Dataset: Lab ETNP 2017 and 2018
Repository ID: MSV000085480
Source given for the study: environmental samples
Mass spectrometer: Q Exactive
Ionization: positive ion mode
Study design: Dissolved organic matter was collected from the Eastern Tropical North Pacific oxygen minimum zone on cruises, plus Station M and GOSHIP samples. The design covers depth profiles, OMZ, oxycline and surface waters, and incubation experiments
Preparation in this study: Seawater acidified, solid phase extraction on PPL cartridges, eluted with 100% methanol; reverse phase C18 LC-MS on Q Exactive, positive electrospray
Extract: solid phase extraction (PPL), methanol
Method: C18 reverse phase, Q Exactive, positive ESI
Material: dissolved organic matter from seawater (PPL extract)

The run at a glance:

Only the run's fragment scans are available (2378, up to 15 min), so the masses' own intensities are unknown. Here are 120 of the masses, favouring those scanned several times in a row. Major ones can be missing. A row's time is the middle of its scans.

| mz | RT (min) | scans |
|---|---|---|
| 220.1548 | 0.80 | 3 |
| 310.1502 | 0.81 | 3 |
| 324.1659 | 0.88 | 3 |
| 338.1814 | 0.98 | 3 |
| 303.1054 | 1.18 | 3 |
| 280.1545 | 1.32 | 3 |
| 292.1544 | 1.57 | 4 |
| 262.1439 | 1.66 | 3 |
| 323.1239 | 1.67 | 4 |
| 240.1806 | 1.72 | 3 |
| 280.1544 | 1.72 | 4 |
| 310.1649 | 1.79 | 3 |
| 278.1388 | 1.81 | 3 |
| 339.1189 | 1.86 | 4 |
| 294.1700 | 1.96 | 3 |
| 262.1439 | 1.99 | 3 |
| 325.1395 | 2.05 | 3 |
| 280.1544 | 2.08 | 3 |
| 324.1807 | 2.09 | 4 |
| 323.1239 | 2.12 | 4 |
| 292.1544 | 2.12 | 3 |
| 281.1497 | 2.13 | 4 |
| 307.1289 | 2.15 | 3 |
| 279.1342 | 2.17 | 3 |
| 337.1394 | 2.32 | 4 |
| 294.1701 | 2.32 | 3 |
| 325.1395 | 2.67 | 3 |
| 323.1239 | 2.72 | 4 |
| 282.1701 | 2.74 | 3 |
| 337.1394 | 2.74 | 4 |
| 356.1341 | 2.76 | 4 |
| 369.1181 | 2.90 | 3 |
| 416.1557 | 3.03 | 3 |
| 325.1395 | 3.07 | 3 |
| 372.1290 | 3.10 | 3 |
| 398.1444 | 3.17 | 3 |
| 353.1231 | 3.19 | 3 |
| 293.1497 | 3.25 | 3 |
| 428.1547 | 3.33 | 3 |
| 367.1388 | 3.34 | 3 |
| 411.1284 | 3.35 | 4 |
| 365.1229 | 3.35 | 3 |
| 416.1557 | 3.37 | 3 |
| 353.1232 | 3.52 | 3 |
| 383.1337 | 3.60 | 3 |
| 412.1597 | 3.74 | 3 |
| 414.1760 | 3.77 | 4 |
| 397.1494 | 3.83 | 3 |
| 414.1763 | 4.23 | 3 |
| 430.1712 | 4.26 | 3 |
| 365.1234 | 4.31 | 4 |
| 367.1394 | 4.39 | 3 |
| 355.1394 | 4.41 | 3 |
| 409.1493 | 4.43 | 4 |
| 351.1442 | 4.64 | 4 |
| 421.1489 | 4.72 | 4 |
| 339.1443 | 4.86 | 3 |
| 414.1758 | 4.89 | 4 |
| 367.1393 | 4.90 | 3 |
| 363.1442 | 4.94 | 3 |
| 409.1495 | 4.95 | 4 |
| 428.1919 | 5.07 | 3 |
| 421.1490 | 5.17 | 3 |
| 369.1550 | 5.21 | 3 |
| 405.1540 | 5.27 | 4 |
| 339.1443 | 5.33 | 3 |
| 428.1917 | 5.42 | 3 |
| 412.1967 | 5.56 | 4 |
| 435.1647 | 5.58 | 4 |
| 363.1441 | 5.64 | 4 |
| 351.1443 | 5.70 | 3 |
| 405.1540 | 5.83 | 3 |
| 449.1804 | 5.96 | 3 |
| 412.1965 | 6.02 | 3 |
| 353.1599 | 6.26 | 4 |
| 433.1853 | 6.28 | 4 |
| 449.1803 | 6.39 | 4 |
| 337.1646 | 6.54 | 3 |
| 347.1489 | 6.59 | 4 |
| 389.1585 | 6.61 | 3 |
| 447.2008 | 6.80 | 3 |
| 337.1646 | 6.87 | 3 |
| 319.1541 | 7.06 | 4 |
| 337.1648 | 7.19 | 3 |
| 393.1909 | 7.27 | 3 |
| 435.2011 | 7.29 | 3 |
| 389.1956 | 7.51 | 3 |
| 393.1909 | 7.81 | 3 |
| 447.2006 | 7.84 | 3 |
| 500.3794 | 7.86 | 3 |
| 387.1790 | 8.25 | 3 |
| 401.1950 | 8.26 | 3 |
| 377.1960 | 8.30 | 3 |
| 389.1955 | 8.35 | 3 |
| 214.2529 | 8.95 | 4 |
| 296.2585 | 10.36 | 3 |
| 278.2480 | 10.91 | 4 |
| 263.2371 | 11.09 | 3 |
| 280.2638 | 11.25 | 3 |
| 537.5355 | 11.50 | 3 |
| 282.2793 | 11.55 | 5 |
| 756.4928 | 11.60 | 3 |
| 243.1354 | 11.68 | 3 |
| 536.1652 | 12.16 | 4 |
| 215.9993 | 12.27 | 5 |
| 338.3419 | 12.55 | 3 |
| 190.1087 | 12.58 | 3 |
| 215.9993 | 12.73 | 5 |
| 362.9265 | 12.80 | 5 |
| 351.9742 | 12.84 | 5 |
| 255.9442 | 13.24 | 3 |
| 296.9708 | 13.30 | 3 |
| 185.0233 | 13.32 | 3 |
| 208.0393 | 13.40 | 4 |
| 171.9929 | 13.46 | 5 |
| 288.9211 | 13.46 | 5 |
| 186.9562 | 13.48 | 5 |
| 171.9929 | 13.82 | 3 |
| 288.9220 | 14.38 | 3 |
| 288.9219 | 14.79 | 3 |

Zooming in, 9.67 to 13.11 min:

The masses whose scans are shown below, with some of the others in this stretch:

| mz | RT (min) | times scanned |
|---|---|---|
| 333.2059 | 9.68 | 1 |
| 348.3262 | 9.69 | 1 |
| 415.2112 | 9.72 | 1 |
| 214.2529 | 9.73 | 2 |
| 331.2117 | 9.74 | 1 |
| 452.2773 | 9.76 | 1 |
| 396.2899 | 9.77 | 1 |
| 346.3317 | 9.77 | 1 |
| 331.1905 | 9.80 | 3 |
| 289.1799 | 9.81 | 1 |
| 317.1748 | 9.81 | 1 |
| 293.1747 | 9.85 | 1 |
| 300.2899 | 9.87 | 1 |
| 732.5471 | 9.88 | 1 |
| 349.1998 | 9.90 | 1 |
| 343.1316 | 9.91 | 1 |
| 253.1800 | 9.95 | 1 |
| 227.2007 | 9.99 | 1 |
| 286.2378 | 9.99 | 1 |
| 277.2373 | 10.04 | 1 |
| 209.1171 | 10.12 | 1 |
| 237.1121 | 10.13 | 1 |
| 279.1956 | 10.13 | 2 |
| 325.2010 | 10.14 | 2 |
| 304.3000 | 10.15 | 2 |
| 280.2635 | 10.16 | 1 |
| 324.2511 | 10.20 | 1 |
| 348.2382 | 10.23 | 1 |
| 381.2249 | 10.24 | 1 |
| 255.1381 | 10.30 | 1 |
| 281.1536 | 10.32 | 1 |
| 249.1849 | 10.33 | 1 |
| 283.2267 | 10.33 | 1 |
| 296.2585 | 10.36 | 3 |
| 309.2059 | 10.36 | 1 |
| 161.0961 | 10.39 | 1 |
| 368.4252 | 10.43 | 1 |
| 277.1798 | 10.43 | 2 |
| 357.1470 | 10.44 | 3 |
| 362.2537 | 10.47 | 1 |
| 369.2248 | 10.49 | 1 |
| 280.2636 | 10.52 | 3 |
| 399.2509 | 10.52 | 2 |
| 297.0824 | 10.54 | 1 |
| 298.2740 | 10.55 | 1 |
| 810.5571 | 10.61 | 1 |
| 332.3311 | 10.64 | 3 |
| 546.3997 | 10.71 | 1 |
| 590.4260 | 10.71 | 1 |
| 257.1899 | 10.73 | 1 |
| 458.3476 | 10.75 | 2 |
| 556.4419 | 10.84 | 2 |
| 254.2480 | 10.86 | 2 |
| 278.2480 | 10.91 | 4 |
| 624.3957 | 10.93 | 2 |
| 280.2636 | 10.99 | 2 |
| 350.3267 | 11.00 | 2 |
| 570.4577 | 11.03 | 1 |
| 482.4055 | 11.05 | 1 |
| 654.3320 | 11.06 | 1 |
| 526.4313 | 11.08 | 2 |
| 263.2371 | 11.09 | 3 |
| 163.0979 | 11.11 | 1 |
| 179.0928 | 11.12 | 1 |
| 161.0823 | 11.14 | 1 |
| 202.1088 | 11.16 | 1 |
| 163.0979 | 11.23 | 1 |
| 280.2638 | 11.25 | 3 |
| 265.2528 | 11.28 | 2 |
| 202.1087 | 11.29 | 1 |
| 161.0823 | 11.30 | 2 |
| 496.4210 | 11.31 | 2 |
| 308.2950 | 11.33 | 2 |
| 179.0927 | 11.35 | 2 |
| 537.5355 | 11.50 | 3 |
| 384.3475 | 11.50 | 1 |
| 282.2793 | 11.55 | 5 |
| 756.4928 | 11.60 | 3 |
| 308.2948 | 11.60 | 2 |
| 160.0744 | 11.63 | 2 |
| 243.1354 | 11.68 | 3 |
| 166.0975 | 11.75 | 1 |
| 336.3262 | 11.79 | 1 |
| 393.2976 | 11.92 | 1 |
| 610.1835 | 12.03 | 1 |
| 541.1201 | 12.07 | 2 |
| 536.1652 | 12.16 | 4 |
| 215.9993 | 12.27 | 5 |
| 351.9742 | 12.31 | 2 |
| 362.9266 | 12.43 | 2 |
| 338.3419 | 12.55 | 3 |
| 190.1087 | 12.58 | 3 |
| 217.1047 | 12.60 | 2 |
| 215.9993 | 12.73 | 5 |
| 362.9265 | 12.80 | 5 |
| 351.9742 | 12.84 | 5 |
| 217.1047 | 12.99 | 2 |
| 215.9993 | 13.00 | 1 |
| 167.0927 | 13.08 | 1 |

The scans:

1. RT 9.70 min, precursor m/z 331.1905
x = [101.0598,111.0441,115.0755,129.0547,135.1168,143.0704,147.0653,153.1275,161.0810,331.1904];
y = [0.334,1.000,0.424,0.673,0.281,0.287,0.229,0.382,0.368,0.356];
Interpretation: The ion is C20H27O4+.
Annotated peaks:
- 101.0598 C5H9O2+
- 111.0441 C6H7O2+
- 115.0755 C6H11O2+
- 129.0547 C6H9O3+
- 135.1168 C10H15+
- 143.0704 C7H11O3+
- 147.0653 C6H11O4+
- 153.1275 C10H17O+
- 161.0810 C7H13O4+
- 331.1904 precursor

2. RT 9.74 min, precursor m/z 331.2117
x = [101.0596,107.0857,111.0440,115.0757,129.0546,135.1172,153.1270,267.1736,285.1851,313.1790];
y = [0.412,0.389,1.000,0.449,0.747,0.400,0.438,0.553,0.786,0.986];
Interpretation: Likely formula C17H30O6 ([M+H]+, ion C17H31O6+).
Annotated peaks:
- 101.0596 C5H9O2+
- 107.0857 C8H11+
- 111.0440 C6H7O2+
- 115.0757 C6H11O2+
- 129.0546 C6H9O3+
- 135.1172 C10H15+
- 153.1270 C10H17O+

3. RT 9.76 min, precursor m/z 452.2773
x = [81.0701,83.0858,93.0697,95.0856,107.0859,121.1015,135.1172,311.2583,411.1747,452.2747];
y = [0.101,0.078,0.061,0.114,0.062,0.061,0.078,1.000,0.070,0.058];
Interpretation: LPE 16:1, C21H42NO7P, [M+H]+; lysophosphatidylethanolamine by its class-specific fragments.
Annotated peaks:
- 81.0701 C6H9+
- 83.0858 C6H11+
- 93.0697 C7H9+
- 95.0856 C7H11+
- 107.0859 C8H11+
- 121.1015 C9H13+
- 135.1172 C10H15+
- 311.2583 C19H35O3+
- 452.2747 precursor

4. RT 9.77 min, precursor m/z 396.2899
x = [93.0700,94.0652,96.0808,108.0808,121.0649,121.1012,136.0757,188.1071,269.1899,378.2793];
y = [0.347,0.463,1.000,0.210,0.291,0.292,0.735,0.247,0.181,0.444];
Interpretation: The ion is C26H38NO2+.
Annotated peaks:
- 93.0700 C7H9+
- 94.0652 C6H8N+
- 96.0808 C6H10N+
- 108.0808 C7H10N+
- 121.0649 C8H9O+
- 121.1012 C9H13+
- 136.0757 C8H10NO+
- 188.1071 C12H14NO+
- 269.1899 C19H25O+
- 378.2793 C26H36NO+ (loss of H2O)

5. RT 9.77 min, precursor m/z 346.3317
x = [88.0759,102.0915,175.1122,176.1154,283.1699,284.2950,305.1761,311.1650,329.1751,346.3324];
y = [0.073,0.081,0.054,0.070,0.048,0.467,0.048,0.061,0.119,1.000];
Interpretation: The ion is C20H44NO3+.
Annotated peaks:
- 88.0759 C4H10NO+
- 102.0915 C5H12NO+
- 284.2950 C18H38NO+ (loss of C2H6O2)
- 346.3324 precursor

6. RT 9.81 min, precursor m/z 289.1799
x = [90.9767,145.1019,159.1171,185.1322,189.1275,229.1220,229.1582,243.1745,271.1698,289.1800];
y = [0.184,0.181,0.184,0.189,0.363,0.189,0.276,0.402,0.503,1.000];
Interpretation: The ion is C18H25O3+.
Annotated peaks:
- 145.1019 C11H13+
- 159.1171 C12H15+
- 185.1322 C14H17+
- 189.1275 C13H17O+
- 229.1220 C15H17O2+ (loss of C3H8O)
- 229.1582 C16H21O+ (loss of C2H4O2)
- 243.1745 C17H23O+ (loss of CH2O2)
- 271.1698 C18H23O2+ (loss of H2O)
- 289.1800 precursor

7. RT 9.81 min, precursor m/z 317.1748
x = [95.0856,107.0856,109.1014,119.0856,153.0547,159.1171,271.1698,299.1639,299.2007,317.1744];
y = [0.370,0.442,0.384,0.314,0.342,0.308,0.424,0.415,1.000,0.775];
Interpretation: Likely formula C19H24O4 ([M+H]+, ion C19H25O4+).
Annotated peaks:
- 95.0856 C7H11+
- 107.0856 C8H11+
- 109.1014 C8H13+
- 119.0856 C9H11+
- 153.0547 C8H9O3+
- 159.1171 C12H15+
- 271.1698 C18H23O2+ (loss of CH2O2)
- 299.1639 C19H23O3+ (loss of H2O)
- 317.1744 precursor

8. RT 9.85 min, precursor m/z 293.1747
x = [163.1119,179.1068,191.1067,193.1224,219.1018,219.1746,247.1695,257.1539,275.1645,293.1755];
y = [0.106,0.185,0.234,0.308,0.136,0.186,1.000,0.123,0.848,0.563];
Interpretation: Level 3: related to the [M+H]+ ion of a known compound, CC(C(=O)O)=C1CCC2(C)CCC(=O)C(C)C2C1=O, with +C2H4 (+28.0313 Da). Formula C17H24O4, [M+H]+. The link is tentative.
Annotated peaks:
- 163.1119 C11H15O+
- 179.1068 C11H15O2+
- 191.1067 C12H15O2+
- 219.1746 C15H23O+ (loss of C2H2O3)
- 247.1695 C16H23O2+ (loss of CH2O2)
- 257.1539 C17H21O2+ (loss of 2 H2O)
- 275.1645 C17H23O3+ (loss of H2O)
- 293.1755 precursor

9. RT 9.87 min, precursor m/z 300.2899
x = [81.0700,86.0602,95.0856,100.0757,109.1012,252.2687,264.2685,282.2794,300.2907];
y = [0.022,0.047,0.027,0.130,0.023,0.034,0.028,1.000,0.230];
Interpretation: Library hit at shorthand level: SPB 18:1;O2 | C18H37NO2 | [M+H]+. Compound class: sphingoid base.
Annotated peaks:
- 81.0700 C6H9+
- 95.0856 C7H11+
- 109.1012 C8H13+
- 252.2687 C17H34N+ (loss of CH4O2)
- 264.2685 C18H34N+ (loss of 2 H2O)
- 282.2794 C18H36NO+ (loss of H2O)
- 300.2907 precursor

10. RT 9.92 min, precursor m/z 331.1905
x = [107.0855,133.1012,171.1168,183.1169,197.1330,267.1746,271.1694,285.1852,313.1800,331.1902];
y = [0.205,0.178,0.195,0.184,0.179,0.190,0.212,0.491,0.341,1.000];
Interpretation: The ion is C20H27O4+.
Annotated peaks:
- 107.0855 C8H11+
- 133.1012 C10H13+
- 171.1168 C13H15+
- 183.1169 C14H15+
- 197.1330 C15H17+
- 267.1746 C19H23O+ (loss of CH2O2 + H2O)
- 271.1694 C18H23O2+ (loss of C2H4O2)
- 285.1852 C19H25O2+ (loss of CH2O2)
- 313.1800 C20H25O3+ (loss of H2O)
- 331.1902 precursor

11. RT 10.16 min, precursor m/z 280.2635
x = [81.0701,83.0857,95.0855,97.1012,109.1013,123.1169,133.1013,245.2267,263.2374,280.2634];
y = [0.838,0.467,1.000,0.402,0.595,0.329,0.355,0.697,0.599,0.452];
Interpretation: The ion is C18H34NO+.
Annotated peaks:
- 81.0701 C6H9+
- 83.0857 C6H11+
- 95.0855 C7H11+
- 97.1012 C7H13+
- 109.1013 C8H13+
- 123.1169 C9H15+
- 133.1013 C10H13+
- 245.2267 C18H29+ (loss of H2O + NH3)
- 263.2374 C18H31O+ (loss of NH3)
- 280.2634 precursor

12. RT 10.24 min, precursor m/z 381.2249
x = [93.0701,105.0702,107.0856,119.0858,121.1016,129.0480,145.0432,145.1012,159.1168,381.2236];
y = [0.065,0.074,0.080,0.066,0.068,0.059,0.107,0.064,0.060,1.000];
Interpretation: Likely formula C19H34O6 ([M+Na]+, ion C19H34NaO6+). Class: Fatty Acyls. Another ion of the same compound would help confirm this.
Annotated peaks:
- 93.0701 C7H9+
- 105.0702 C8H9+
- 107.0856 C8H11+
- 119.0858 C9H11+
- 121.1016 C9H13+
- 145.1012 C11H13+
- 159.1168 C12H15+
- 381.2236 precursor

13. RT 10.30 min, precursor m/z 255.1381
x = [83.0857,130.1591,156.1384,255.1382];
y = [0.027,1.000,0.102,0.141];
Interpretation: The ion is C17H19O2+. A better scan would help confirm this. Much of the strong signal is not assigned to this ion.

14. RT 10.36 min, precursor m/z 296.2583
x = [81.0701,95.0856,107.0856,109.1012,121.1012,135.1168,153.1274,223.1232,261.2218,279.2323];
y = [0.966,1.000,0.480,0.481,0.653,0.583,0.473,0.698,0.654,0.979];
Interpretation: Ion formula probably C18H34NO2+.
Annotated peaks:
- 81.0701 C6H9+
- 95.0856 C7H11+
- 107.0856 C8H11+
- 109.1012 C8H13+
- 121.1012 C9H13+
- 135.1168 C10H15+
- 153.1274 C10H17O+
- 261.2218 C18H29O+ (loss of H2O + NH3)
- 279.2323 C18H31O2+ (loss of NH3)

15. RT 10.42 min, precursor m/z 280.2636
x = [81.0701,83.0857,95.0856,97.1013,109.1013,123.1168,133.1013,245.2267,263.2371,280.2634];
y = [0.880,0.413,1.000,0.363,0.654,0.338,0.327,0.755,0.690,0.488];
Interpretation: The ion is C18H34NO+. Class: Fatty Acyls.
Annotated peaks:
- 81.0701 C6H9+
- 83.0857 C6H11+
- 95.0856 C7H11+
- 97.1013 C7H13+
- 109.1013 C8H13+
- 123.1168 C9H15+
- 133.1013 C10H13+
- 245.2267 C18H29+ (loss of H2O + NH3)
- 263.2371 C18H31O+ (loss of NH3)
- 280.2634 precursor

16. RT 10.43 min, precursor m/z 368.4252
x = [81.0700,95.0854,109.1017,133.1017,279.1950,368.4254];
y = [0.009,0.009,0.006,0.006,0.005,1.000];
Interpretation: The ion is C25H54N+.

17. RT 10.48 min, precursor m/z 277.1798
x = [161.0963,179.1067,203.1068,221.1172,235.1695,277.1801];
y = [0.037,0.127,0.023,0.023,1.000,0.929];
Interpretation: The ion is C17H25O3+.
Annotated peaks:
- 179.1067 C11H15O2+ (loss of C6H10O)
- 235.1695 C15H23O2+ (loss of C2H2O)
- 277.1801 precursor

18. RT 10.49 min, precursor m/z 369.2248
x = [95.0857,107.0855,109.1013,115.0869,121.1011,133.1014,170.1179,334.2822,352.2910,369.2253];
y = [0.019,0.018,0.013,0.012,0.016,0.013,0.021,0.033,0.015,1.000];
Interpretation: Likely formula C18H34O6 ([M+Na]+, ion C18H34NaO6+). Another ion of the same compound would help confirm this.
Annotated peaks:
- 95.0857 C7H11+
- 107.0855 C8H11+
- 109.1013 C8H13+
- 121.1011 C9H13+
- 133.1014 C10H13+
- 369.2253 precursor

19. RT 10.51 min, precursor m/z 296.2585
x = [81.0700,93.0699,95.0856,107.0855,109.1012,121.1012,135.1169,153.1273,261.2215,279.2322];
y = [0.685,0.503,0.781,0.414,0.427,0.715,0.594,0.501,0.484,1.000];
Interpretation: The ion is C18H34NO2+.
Annotated peaks:
- 81.0700 C6H9+
- 93.0699 C7H9+
- 95.0856 C7H11+
- 107.0855 C8H11+
- 109.1012 C8H13+
- 121.1012 C9H13+
- 135.1169 C10H15+
- 153.1273 C10H17O+
- 261.2215 C18H29O+ (loss of H2O + NH3)
- 279.2322 C18H31O2+ (loss of NH3)

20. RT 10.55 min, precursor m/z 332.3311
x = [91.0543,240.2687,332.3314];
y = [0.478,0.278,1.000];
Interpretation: The ion is C23H42N+. Class: Benzene and substituted derivatives.
Annotated peaks:
- 91.0543 C7H7+
- 240.2687 C16H34N+ (loss of C7H8)
- 332.3314 precursor

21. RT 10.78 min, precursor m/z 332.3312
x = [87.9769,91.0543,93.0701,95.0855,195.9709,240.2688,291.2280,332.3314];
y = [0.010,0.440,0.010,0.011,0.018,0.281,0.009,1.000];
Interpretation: [M]+ of C23H42N: Benzyl-dimethyl-tetradecylammonium, CCCCCCCCCCCCCC[N+](C)(C)Cc1ccccc1, or an isomer much like it. Class: Benzene and substituted derivatives.
Annotated peaks:
- 91.0543 C7H7+
- 240.2688 C16H34N+ (loss of C7H8)
- 332.3314 precursor

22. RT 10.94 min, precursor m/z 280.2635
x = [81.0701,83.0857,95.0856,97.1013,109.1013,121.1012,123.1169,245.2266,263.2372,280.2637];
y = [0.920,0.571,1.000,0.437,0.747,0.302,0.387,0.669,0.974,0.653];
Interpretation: The ion is C18H34NO+. Class: Fatty Acyls.
Annotated peaks:
- 81.0701 C6H9+
- 83.0857 C6H11+
- 95.0856 C7H11+
- 97.1013 C7H13+
- 109.1013 C8H13+
- 121.1012 C9H13+
- 123.1169 C9H15+
- 245.2266 C18H29+ (loss of H2O + NH3)
- 263.2372 C18H31O+ (loss of NH3)
- 280.2637 precursor

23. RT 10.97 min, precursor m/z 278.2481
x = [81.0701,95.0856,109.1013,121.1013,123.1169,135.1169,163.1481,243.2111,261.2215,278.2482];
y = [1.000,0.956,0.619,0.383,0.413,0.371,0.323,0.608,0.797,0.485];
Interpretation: The ion is C18H32NO+.
Annotated peaks:
- 81.0701 C6H9+
- 95.0856 C7H11+
- 109.1013 C8H13+
- 121.1013 C9H13+
- 123.1169 C9H15+
- 135.1169 C10H15+
- 163.1481 C12H19+
- 243.2111 C18H27+ (loss of H2O + NH3)
- 261.2215 C18H29O+ (loss of NH3)
- 278.2482 precursor

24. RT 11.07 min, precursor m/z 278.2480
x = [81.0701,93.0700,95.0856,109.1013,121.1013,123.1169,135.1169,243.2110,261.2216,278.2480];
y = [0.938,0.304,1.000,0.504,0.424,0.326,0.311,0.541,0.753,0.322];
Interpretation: The ion is C18H32NO+.
Annotated peaks:
- 81.0701 C6H9+
- 93.0700 C7H9+
- 95.0856 C7H11+
- 109.1013 C8H13+
- 121.1013 C9H13+
- 123.1169 C9H15+
- 135.1169 C10H15+
- 243.2110 C18H27+ (loss of H2O + NH3)
- 261.2216 C18H29O+ (loss of NH3)
- 278.2480 precursor

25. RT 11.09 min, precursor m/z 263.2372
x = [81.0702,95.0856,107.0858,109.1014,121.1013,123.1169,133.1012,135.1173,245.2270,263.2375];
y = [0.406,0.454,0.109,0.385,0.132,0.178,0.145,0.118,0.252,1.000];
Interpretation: The ion is C18H31O+. Class: Fatty Acyls.
Annotated peaks:
- 81.0702 C6H9+
- 95.0856 C7H11+
- 107.0858 C8H11+
- 109.1014 C8H13+
- 121.1013 C9H13+
- 123.1169 C9H15+
- 133.1012 C10H13+
- 135.1173 C10H15+
- 245.2270 C18H29+ (loss of H2O)
- 263.2375 precursor

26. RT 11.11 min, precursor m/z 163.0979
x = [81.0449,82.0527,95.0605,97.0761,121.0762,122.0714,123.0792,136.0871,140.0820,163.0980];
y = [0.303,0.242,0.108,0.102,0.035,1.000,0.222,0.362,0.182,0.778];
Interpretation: The ion is C8H11N4+.
Annotated peaks:
- 81.0449 C4H5N2+ (loss of C4H6N2)
- 95.0605 C5H7N2+ (loss of C3H4N2)
- 97.0761 C5H9N2+ (loss of C3H2N2)
- 122.0714 C6H8N3+ (loss of C2H3N)
- 123.0792 C6H9N3+•
- 136.0871 C7H10N3+ (loss of HCN)
- 163.0980 precursor

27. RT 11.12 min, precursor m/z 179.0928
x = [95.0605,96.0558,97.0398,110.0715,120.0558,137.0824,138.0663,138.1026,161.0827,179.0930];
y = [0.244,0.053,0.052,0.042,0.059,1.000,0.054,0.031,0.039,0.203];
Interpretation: The ion is C8H11N4O+.
Annotated peaks:
- 95.0605 C5H7N2+ (loss of C3H4N2O)
- 96.0558 C4H6N3+ (loss of C4H5NO)
- 97.0398 C4H5N2O+ (loss of C4H6N2)
- 110.0715 C5H8N3+ (loss of C3H3NO)
- 120.0558 C6H6N3+ (loss of C2H5NO)
- 137.0824 C6H9N4+ (loss of C2H2O)
- 138.0663 C6H8N3O+ (loss of C2H3N)
- 179.0930 precursor

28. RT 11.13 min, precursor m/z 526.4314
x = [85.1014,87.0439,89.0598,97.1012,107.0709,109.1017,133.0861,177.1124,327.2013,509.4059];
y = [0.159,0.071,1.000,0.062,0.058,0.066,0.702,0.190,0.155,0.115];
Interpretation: Likely formula C27H56O8 ([M+NH4]+, ion C27H60NO8+). Class: Organooxygen compounds.
Annotated peaks:
- 85.1014 C6H13+
- 87.0439 C4H7O2+
- 97.1012 C7H13+
- 107.0709 C4H11O3+
- 109.1017 C8H13+
- 327.2013 C14H31O8+
- 509.4059 C27H57O8+ (loss of NH3)
Candidates for C27H56O8 [M+NH4]+, with the chance of each:
- CCCCCCCCCCCCCOCCOCCOCCOCCOCCOCCOCCO, p=19%
- CCCCCCCCCCCC(C)OCCOCCOCCOCCOCCOCCOCCO (in silico), p=10%
- not listed, p=71%

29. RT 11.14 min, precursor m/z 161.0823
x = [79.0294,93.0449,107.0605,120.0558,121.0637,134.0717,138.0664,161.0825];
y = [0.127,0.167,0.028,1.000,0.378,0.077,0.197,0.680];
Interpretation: The ion is C8H9N4+.
Annotated peaks:
- 79.0294 C4H3N2+ (loss of C4H6N2)
- 93.0449 C5H5N2+ (loss of C3H4N2)
- 120.0558 C6H6N3+ (loss of C2H3N)
- 121.0637 C6H7N3+•
- 134.0717 C7H8N3+ (loss of HCN)
- 161.0825 precursor

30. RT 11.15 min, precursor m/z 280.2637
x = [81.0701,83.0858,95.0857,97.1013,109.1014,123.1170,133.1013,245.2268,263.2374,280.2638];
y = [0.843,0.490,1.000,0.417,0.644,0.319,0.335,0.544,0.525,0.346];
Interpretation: The ion is C18H34NO+. Class: Fatty Acyls.
Annotated peaks:
- 81.0701 C6H9+
- 83.0858 C6H11+
- 95.0857 C7H11+
- 97.1013 C7H13+
- 109.1014 C8H13+
- 123.1170 C9H15+
- 133.1013 C10H13+
- 245.2268 C18H29+ (loss of H2O + NH3)
- 263.2374 C18H31O+ (loss of NH3)
- 280.2638 precursor

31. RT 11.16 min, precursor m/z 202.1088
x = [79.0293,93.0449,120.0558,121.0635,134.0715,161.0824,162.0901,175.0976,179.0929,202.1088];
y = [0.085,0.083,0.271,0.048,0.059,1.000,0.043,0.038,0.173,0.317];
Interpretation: The ion is C10H12N5+.
Annotated peaks:
- 79.0293 C4H3N2+
- 93.0449 C5H5N2+
- 120.0558 C6H6N3+ (loss of C4H6N2)
- 134.0715 C7H8N3+ (loss of C3H4N2)
- 161.0824 C8H9N4+ (loss of C2H3N)
- 202.1088 precursor

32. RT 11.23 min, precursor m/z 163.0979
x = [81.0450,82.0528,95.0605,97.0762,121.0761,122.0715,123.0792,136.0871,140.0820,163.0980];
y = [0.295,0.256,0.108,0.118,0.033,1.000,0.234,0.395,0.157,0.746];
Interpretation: The ion is C8H11N4+.
Annotated peaks:
- 81.0450 C4H5N2+ (loss of C4H6N2)
- 95.0605 C5H7N2+ (loss of C3H4N2)
- 97.0762 C5H9N2+ (loss of C3H2N2)
- 122.0715 C6H8N3+ (loss of C2H3N)
- 123.0792 C6H9N3+•
- 136.0871 C7H10N3+ (loss of HCN)
- 163.0980 precursor

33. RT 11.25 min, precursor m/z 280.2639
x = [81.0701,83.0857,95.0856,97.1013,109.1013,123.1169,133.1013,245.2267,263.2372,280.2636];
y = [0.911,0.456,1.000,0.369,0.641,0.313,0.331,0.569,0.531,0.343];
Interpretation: The ion is C18H34NO+. Class: Fatty Acyls.
Annotated peaks:
- 81.0701 C6H9+
- 83.0857 C6H11+
- 95.0856 C7H11+
- 97.1013 C7H13+
- 109.1013 C8H13+
- 123.1169 C9H15+
- 133.1013 C10H13+
- 245.2267 C18H29+ (loss of H2O + NH3)
- 263.2372 C18H31O+ (loss of NH3)
- 280.2636 precursor

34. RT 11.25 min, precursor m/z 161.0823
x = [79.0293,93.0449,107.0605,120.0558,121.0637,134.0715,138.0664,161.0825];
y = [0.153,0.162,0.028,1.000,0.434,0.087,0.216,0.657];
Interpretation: The ion is C8H9N4+.
Annotated peaks:
- 79.0293 C4H3N2+ (loss of C4H6N2)
- 93.0449 C5H5N2+ (loss of C3H4N2)
- 120.0558 C6H6N3+ (loss of C2H3N)
- 121.0637 C6H7N3+•
- 134.0715 C7H8N3+ (loss of HCN)
- 161.0825 precursor

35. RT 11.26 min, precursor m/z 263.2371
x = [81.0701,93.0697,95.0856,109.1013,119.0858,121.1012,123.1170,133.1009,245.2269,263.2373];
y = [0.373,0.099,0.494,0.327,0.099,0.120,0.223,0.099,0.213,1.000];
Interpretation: The ion is C18H31O+. Class: Fatty Acyls.
Annotated peaks:
- 81.0701 C6H9+
- 93.0697 C7H9+
- 95.0856 C7H11+
- 109.1013 C8H13+
- 119.0858 C9H11+
- 121.1012 C9H13+
- 123.1170 C9H15+
- 133.1009 C10H13+
- 245.2269 C18H29+ (loss of H2O)
- 263.2373 precursor

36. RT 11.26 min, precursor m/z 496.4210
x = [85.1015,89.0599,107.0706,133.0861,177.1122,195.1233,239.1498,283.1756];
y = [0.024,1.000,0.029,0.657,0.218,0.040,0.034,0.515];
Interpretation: Likely formula C26H54O7 ([M+NH4]+, ion C26H58NO7+). Class: Organooxygen compounds.
Annotated peaks:
- 283.1756 C12H27O7+

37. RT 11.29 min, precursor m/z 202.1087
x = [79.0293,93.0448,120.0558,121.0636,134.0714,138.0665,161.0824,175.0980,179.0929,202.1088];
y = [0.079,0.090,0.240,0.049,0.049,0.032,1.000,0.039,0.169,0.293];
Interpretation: The ion is C10H12N5+.
Annotated peaks:
- 79.0293 C4H3N2+
- 93.0448 C5H5N2+
- 120.0558 C6H6N3+ (loss of C4H6N2)
- 134.0714 C7H8N3+ (loss of C3H4N2)
- 161.0824 C8H9N4+ (loss of C2H3N)
- 202.1088 precursor

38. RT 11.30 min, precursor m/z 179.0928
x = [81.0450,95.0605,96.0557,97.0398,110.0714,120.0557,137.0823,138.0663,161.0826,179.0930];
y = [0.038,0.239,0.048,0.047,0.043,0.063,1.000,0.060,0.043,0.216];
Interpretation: The ion is C8H11N4O+.
Annotated peaks:
- 95.0605 C5H7N2+ (loss of C3H4N2O)
- 96.0557 C4H6N3+ (loss of C4H5NO)
- 97.0398 C4H5N2O+ (loss of C4H6N2)
- 110.0714 C5H8N3+ (loss of C3H3NO)
- 120.0557 C6H6N3+ (loss of C2H5NO)
- 137.0823 C6H9N4+ (loss of C2H2O)
- 138.0663 C6H8N3O+ (loss of C2H3N)
- 161.0826 C8H9N4+ (loss of H2O)
- 179.0930 precursor

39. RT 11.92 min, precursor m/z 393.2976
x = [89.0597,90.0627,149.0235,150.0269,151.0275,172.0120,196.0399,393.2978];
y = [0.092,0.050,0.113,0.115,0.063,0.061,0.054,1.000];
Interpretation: Ion formula probably C22H42NaO4+. A better scan would help confirm this.

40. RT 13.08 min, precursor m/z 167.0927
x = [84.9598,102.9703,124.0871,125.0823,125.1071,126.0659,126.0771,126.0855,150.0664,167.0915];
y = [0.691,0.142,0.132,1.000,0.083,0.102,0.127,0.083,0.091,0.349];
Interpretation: Ion formula probably C7H11N4O+.
Annotated peaks:
- 124.0871 C6H10N3+ (loss of HNCO)
- 125.0823 C5H9N4+ (loss of C2H2O)
- 126.0659 C5H8N3O+ (loss of C2H3N)
- 150.0664 C7H8N3O+ (loss of NH3)
- 167.0915 precursor
Candidates for C7H10N4O [M+H]+, with the chance of each:
- CC(=O)Nc1nnc(C)c(C)n1 (in silico), p=7%
- CC(=O)Nc1nc(C)nc(C)n1 (in silico), p=4%
- not listed, p=89%

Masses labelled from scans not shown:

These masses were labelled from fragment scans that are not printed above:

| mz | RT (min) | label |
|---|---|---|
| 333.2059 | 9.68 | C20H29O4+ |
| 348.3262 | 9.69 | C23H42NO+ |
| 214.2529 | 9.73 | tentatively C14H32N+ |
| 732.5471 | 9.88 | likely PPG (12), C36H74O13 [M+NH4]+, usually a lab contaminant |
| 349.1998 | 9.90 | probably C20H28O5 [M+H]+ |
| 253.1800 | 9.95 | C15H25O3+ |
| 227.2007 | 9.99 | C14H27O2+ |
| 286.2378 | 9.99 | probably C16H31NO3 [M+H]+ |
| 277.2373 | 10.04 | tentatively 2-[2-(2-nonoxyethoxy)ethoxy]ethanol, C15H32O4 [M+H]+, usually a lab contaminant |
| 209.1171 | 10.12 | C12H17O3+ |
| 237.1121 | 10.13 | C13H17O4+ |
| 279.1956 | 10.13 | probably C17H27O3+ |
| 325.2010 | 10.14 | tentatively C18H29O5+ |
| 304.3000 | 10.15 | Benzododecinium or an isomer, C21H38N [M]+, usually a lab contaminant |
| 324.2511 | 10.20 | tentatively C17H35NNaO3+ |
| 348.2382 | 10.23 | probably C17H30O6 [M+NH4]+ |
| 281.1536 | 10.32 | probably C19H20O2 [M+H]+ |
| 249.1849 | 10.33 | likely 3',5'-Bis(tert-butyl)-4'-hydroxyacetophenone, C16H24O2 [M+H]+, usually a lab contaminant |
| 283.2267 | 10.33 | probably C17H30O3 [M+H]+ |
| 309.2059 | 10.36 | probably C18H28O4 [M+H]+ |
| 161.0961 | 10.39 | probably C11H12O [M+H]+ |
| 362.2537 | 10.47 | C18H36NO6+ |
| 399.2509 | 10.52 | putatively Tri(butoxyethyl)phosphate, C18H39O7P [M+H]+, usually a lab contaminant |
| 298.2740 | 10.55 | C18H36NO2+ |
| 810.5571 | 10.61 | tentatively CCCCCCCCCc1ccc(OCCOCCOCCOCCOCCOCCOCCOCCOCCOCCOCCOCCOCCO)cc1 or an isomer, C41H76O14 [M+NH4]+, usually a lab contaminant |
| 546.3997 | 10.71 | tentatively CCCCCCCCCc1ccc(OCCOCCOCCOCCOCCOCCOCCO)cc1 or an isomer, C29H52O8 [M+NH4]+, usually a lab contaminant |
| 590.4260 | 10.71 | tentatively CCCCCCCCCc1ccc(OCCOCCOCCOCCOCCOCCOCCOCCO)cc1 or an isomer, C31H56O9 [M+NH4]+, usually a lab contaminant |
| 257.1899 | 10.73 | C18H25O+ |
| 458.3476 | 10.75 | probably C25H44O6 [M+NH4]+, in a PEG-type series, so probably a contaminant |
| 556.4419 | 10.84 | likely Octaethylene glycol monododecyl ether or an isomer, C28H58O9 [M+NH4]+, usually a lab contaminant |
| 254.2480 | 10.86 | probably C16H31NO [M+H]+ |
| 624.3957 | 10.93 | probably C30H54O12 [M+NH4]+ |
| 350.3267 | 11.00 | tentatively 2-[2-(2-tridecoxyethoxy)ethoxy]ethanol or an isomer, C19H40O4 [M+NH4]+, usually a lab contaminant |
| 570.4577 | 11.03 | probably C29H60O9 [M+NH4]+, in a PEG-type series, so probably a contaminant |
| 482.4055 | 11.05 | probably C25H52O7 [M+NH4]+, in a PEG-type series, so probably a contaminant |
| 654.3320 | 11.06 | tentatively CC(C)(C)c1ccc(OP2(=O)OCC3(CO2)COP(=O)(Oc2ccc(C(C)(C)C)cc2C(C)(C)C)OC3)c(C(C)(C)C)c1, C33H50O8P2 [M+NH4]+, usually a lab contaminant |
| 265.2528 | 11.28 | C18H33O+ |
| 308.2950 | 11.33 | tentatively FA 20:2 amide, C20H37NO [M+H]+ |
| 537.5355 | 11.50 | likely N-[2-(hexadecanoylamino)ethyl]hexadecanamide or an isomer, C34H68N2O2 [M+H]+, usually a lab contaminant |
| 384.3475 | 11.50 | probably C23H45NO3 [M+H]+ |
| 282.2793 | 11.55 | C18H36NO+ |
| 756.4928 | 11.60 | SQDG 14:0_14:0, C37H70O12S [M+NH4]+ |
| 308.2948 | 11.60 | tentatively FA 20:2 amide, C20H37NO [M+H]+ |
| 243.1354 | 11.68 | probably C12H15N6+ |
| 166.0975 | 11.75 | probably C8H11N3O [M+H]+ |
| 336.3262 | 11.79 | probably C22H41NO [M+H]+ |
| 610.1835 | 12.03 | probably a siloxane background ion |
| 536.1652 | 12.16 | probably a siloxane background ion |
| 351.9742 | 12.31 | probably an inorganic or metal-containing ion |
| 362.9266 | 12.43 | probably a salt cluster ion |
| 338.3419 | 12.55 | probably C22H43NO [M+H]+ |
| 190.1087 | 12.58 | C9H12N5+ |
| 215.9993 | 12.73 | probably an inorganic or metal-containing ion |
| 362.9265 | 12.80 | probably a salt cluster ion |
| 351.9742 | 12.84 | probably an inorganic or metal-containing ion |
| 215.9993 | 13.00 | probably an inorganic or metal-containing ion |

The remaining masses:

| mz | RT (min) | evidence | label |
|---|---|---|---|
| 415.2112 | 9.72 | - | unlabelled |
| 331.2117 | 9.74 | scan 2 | probably C17H30O6 [M+H]+ |
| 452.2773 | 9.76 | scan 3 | LPE 16:1, C21H42NO7P [M+H]+ |
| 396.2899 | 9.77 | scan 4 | C26H38NO2+ |
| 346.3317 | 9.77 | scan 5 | C20H44NO3+ |
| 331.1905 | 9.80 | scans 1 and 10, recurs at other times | C20H27O4+ (perhaps background, or a peak's tail) |
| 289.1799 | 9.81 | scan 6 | C18H25O3+ |
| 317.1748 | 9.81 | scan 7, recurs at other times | probably C19H24O4 [M+H]+ (perhaps background, or a peak's tail) |
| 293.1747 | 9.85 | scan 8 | probably C17H24O4 [M+H]+ |
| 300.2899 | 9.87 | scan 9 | putatively SPB 18:1;O2, C18H37NO2 [M+H]+ |
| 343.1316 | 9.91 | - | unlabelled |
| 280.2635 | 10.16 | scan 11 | C18H34NO+ |
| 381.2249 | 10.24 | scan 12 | probably C19H34O6 [M+Na]+ |
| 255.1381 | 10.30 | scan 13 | probably C17H19O2+ (the spectrum may be mixed) |
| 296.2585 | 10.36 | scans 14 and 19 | tentatively C18H34NO2+ |
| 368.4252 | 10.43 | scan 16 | probably C25H54N+ |
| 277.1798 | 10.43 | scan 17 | C17H25O3+ |
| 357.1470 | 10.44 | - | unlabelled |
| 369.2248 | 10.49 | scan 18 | probably C18H34O6 [M+Na]+ |
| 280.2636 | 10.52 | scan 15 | C18H34NO+ |
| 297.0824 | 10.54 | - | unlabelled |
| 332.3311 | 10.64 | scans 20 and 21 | Benzyl-dimethyl-tetradecylammonium or an isomer, C23H42N [M]+, usually a lab contaminant |
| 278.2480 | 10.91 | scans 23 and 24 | C18H32NO+ |
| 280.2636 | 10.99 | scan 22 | C18H34NO+ |
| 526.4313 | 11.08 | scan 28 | probably C27H56O8 [M+NH4]+, in a PEG-type series, so probably a contaminant |
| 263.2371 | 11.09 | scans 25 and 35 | C18H31O+ |
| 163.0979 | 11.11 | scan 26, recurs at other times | C8H11N4+ (perhaps background, or a peak's tail) |
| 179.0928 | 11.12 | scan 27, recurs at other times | C8H11N4O+ (perhaps background, or a peak's tail) |
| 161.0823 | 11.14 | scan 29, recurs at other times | C8H9N4+ (perhaps background, or a peak's tail) |
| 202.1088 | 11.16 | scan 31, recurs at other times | C10H12N5+ (perhaps background, or a peak's tail) |
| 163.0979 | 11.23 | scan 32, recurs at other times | C8H11N4+ (perhaps background, or a peak's tail) |
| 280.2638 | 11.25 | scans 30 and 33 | C18H34NO+ |
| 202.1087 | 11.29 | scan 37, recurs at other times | C10H12N5+ (perhaps background, or a peak's tail) |
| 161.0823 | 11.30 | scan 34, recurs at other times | C8H9N4+ (perhaps background, or a peak's tail) |
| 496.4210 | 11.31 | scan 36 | probably C26H54O7 [M+NH4]+ |
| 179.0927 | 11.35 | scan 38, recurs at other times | C8H11N4O+ (perhaps background, or a peak's tail) |
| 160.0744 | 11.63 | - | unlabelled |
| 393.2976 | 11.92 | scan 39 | tentatively C22H42NaO4+ |
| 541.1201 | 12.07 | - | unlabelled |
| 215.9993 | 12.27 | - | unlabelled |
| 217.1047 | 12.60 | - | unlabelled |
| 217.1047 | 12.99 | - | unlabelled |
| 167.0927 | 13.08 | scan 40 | tentatively C7H11N4O+ |